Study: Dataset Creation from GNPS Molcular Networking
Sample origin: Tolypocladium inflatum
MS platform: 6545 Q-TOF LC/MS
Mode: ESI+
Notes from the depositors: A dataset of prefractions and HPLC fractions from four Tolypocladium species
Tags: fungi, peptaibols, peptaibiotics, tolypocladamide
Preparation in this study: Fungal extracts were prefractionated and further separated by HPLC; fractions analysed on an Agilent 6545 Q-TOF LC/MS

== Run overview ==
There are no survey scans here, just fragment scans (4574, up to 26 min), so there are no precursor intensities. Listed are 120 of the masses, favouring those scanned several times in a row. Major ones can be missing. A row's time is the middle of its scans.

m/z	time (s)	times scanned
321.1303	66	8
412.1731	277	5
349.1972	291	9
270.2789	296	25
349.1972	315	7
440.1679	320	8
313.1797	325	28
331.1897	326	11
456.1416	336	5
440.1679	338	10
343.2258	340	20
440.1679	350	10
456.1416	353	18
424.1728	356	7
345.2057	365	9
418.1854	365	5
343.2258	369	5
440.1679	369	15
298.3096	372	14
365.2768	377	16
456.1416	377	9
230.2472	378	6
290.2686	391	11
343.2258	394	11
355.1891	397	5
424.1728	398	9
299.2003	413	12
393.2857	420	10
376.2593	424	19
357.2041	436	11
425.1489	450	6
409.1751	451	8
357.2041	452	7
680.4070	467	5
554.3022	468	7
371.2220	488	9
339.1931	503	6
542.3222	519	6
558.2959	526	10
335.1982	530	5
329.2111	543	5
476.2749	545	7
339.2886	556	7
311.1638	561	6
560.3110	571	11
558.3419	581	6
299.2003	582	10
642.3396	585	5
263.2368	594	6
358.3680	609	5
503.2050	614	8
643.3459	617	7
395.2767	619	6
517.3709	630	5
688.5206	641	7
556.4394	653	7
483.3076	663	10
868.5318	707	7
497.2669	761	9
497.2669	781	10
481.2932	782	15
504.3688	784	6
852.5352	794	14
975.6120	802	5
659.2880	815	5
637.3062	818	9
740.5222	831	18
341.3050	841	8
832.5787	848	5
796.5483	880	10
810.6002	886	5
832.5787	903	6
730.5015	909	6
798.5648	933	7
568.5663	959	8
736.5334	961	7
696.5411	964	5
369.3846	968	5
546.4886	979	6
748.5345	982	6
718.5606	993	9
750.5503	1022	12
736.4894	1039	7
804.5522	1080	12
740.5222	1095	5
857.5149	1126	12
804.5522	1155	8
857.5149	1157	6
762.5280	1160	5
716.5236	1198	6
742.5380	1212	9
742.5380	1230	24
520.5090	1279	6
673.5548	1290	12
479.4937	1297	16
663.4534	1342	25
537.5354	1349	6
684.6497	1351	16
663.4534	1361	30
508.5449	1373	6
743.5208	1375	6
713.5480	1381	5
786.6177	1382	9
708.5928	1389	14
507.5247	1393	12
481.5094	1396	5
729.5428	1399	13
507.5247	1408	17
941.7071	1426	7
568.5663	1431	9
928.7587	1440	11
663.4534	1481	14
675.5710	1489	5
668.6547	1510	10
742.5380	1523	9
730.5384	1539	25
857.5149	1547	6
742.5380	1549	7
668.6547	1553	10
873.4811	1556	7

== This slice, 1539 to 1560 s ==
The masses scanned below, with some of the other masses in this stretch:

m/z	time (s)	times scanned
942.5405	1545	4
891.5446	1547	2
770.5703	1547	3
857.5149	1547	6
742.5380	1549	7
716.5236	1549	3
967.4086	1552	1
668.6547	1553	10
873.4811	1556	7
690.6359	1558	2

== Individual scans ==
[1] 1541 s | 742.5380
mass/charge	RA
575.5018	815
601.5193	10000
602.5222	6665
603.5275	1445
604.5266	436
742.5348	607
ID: Level 3: PE 36:3 | C41H76NO8P | [M+H]+.
Annotated peaks:
  m/z 601.5193 C39H69O4+ (loss of C2H8NO4P)
  m/z 742.5348 C41H77NO8P+ precursor

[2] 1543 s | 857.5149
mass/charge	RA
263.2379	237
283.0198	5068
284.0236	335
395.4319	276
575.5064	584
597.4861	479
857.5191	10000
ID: Ion C43H79NaO13P+, likely [M+Na]+ of C43H79O13P; structure open. Confidence 0.95. Class: Glycerophospholipids.
Annotated peaks:
  m/z 263.2379 C18H31O+
  m/z 283.0198 C6H13NaO9P+
  m/z 857.5191 C43H79NaO13P+ precursor

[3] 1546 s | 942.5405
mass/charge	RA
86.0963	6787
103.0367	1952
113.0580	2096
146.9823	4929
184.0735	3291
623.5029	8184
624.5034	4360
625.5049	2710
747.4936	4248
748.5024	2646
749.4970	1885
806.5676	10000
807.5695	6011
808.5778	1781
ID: By mass alone: 86.0963 C5H12N+.

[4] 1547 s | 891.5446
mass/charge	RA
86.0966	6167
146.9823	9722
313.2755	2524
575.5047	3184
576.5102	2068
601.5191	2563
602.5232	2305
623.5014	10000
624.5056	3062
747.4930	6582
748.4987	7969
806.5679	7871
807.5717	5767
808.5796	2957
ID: By mass alone: 86.0966 C5H12N+. Commonly read as 86.0966 (leucine or isoleucine immonium), though other structures fit.

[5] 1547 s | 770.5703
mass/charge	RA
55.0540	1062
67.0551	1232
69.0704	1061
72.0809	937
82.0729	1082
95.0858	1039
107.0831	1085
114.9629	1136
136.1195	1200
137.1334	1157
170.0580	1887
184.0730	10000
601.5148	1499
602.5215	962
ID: Ion formula probably C43H81NO8P+. Confidence 0.84. Class: Glycerophospholipids.
Annotated peaks:
  m/z 55.0540 C4H7+
  m/z 67.0551 C5H7+
  m/z 69.0704 C5H9+
  m/z 72.0809 C4H10N+
  m/z 95.0858 C7H11+
  m/z 137.1334 C10H17+
  m/z 170.0580 C4H13NO4P+
  m/z 184.0730 C5H15NO4P+

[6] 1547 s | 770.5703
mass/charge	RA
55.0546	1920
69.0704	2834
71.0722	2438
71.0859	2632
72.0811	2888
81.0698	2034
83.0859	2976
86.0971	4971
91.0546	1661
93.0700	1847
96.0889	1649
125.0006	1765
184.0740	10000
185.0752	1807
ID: Ion formula C43H81NO8P+; adduct and structure open. Confidence 0.91. Class: Glycerophospholipids.
Annotated peaks:
  m/z 55.0546 C4H7+
  m/z 69.0704 C5H9+
  m/z 71.0859 C5H11+
  m/z 72.0811 C4H10N+
  m/z 81.0698 C6H9+
  m/z 83.0859 C6H11+
  m/z 86.0971 C5H12N+
  m/z 91.0546 C7H7+
  m/z 93.0700 C7H9+
  m/z 125.0006 C2H6O4P+
  m/z 184.0740 C5H15NO4P+

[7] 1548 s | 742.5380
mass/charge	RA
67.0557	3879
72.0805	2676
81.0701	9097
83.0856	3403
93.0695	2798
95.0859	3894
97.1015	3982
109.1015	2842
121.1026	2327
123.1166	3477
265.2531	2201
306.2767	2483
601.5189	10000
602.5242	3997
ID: Ion formula C41H77NO8P+; adduct and structure open. Confidence 0.97. Class: Glycerophospholipids.
Annotated peaks:
  m/z 72.0805 C4H10N+
  m/z 81.0701 C6H9+
  m/z 83.0856 C6H11+
  m/z 93.0695 C7H9+
  m/z 95.0859 C7H11+
  m/z 97.1015 C7H13+
  m/z 109.1015 C8H13+
  m/z 123.1166 C9H15+
  m/z 265.2531 C18H33O+
  m/z 601.5189 C39H69O4+ (loss of C2H8NO4P)

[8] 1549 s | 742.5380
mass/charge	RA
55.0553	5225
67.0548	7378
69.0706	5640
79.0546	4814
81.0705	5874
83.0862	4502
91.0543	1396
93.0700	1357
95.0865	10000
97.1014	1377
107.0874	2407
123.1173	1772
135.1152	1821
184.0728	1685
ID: Ion C41H77NO8P+, likely [M+H]+ of C41H76NO8P; structure open. This scan alone may not settle the call. Confidence 0.86.
Annotated peaks:
  m/z 67.0548 C5H7+
  m/z 69.0706 C5H9+
  m/z 79.0546 C6H7+
  m/z 81.0705 C6H9+
  m/z 83.0862 C6H11+
  m/z 91.0543 C7H7+
  m/z 93.0700 C7H9+
  m/z 95.0865 C7H11+
  m/z 97.1014 C7H13+
  m/z 123.1173 C9H15+
  m/z 184.0728 C5H15NO4P+

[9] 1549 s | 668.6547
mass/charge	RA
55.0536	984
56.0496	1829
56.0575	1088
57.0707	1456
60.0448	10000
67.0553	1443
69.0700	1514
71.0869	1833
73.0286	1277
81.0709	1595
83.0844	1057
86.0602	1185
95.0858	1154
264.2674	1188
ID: A weak lead: Cer 42:0;O3, C42H85NO4, [M+H]+. Confidence 0.58.
Annotated peaks:
  m/z 55.0536 C4H7+
  m/z 56.0496 C3H6N+
  m/z 57.0707 C4H9+
  m/z 60.0448 C2H6NO+
  m/z 69.0700 C5H9+
  m/z 73.0286 C3H5O2+
  m/z 86.0602 C4H8NO+
  m/z 95.0858 C7H11+

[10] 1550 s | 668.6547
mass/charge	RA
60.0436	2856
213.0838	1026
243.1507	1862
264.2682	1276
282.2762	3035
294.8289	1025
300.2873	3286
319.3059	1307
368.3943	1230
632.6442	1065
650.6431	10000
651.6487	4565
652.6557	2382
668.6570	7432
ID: Probably Cer 42:0;O3, C42H85NO4, as [M+H]+.

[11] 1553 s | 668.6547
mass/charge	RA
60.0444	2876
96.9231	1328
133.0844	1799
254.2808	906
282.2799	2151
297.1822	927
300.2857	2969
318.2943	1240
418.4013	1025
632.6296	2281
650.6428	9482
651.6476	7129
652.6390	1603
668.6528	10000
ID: Ion formula probably C42H86NO4+. This scan alone may not settle the call.

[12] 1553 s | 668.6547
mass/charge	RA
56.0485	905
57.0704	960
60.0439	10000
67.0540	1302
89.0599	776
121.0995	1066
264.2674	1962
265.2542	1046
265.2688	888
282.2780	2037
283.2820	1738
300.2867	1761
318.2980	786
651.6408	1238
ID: Ion C42H86NO4+, likely [M+H]+ of C42H85NO4; structure open. Confidence 0.84. Class: Sphingolipids.
Annotated peaks:
  m/z 56.0485 C3H6N+
  m/z 57.0704 C4H9+
  m/z 60.0439 C2H6NO+
  m/z 67.0540 C5H7+

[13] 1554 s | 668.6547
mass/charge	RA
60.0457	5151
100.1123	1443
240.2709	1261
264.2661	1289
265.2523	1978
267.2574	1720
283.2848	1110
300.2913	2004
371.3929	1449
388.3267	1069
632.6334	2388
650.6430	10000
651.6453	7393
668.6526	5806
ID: A weak lead: Cer 42:0;O3, C42H85NO4, [M+H]+.

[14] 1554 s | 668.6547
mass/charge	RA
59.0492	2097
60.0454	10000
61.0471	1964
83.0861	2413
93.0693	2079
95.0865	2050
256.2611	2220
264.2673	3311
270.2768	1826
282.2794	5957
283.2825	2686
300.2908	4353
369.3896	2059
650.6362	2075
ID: Probably Cer 42:0;O3, C42H85NO4, as [M+H]+. Confidence 0.75.
Annotated peaks:
  m/z 59.0492 C3H7O+
  m/z 60.0454 C2H6NO+
  m/z 83.0861 C6H11+
  m/z 93.0693 C7H9+
  m/z 95.0865 C7H11+
  m/z 282.2794 C18H36NO+
  m/z 300.2908 C18H38NO2+

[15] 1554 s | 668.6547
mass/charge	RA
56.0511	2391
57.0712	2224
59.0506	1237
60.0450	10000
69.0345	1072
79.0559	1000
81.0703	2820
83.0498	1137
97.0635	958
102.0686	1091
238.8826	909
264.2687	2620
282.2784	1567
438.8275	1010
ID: Probably Cer 42:0;O3, C42H85NO4, as [M+H]+. Confidence 0.75.
Annotated peaks:
  m/z 60.0450 C2H6NO+
  m/z 69.0345 C4H5O+
  m/z 81.0703 C6H9+
  m/z 83.0498 C5H7O+
  m/z 264.2687 C18H34N+
  m/z 282.2784 C18H36NO+

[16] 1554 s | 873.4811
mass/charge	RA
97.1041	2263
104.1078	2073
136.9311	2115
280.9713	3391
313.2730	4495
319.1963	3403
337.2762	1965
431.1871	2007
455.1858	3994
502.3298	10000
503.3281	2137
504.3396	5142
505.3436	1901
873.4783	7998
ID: Not annotated.

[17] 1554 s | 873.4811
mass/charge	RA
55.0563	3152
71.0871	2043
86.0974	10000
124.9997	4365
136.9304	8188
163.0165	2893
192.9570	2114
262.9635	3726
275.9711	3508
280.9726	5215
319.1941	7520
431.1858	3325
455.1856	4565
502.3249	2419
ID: No annotation.

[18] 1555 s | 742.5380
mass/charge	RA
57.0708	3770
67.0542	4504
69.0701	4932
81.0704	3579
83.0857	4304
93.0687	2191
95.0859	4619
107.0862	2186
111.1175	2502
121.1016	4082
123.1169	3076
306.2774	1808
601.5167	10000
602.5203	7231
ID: Ion formula C41H77NO8P+; adduct and structure open. Confidence 0.98. Class: Glycerophospholipids.
Annotated peaks:
  m/z 57.0708 C4H9+
  m/z 67.0542 C5H7+
  m/z 69.0701 C5H9+
  m/z 81.0704 C6H9+
  m/z 83.0857 C6H11+
  m/z 95.0859 C7H11+
  m/z 107.0862 C8H11+
  m/z 111.1175 C8H15+
  m/z 121.1016 C9H13+
  m/z 123.1169 C9H15+

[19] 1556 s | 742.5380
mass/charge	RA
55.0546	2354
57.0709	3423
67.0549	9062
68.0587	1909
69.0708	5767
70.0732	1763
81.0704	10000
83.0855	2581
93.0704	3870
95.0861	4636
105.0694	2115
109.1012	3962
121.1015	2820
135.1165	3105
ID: Ion formula C41H77NO8P+; adduct and structure open. Confidence 0.96. Class: Glycerophospholipids. This scan alone may not settle the call.
Annotated peaks:
  m/z 55.0546 C4H7+
  m/z 67.0549 C5H7+
  m/z 69.0708 C5H9+
  m/z 81.0704 C6H9+
  m/z 83.0855 C6H11+
  m/z 93.0704 C7H9+
  m/z 95.0861 C7H11+
  m/z 105.0694 C8H9+
  m/z 109.1012 C8H13+
  m/z 121.1015 C9H13+
  m/z 135.1165 C10H15+

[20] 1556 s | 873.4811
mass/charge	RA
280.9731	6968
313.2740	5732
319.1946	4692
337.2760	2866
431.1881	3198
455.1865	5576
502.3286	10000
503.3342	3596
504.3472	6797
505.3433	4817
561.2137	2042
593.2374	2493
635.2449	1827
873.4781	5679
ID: Not annotated.

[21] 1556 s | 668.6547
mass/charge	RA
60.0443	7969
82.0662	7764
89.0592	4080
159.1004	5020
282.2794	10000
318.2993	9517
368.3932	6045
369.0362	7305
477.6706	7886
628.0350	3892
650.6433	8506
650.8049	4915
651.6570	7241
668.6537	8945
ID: A weak lead: Cer 42:0;O3, C42H85NO4, [M+H]+.

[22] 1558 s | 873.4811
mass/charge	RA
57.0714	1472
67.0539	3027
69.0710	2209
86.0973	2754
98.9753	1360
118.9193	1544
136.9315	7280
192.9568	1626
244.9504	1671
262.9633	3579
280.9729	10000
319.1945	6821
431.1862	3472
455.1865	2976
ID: By mass alone: 67.0539 C5H7+.

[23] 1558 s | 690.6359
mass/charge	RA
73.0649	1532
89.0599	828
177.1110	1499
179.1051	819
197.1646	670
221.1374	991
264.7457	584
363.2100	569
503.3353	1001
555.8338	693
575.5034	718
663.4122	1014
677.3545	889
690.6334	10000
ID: Elutes with scan 10, and the two masses fit one molecule, C42H85NO4, as [M+H]+ there and [M+Na]+ here. So this ion is probably C42H85NNaO4+.

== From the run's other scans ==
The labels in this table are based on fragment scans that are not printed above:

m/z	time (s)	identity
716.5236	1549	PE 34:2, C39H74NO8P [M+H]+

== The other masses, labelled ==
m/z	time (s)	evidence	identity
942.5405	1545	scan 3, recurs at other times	unknown (perhaps background, or a peak's tail)
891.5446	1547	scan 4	unknown
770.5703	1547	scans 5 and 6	tentatively C43H81NO8P+
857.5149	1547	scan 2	probably C43H79O13P [M+Na]+
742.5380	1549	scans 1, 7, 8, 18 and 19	PE 36:3, C41H76NO8P [M+H]+
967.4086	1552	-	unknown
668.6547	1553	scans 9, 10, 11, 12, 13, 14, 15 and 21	likely Cer 42:0;O3, C42H85NO4 [M+H]+
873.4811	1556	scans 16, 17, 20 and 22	unknown
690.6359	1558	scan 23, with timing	probably [M+Na]+ of the molecule that gives 668.6547 (likely Cer 42:0;O3)

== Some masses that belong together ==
- At 1553 s, 2 masses probably come from one molecule, likely Cer 42:0;O3 (C42H85NO4): 668.6547 [M+H]+ and 690.6359 [M+Na]+.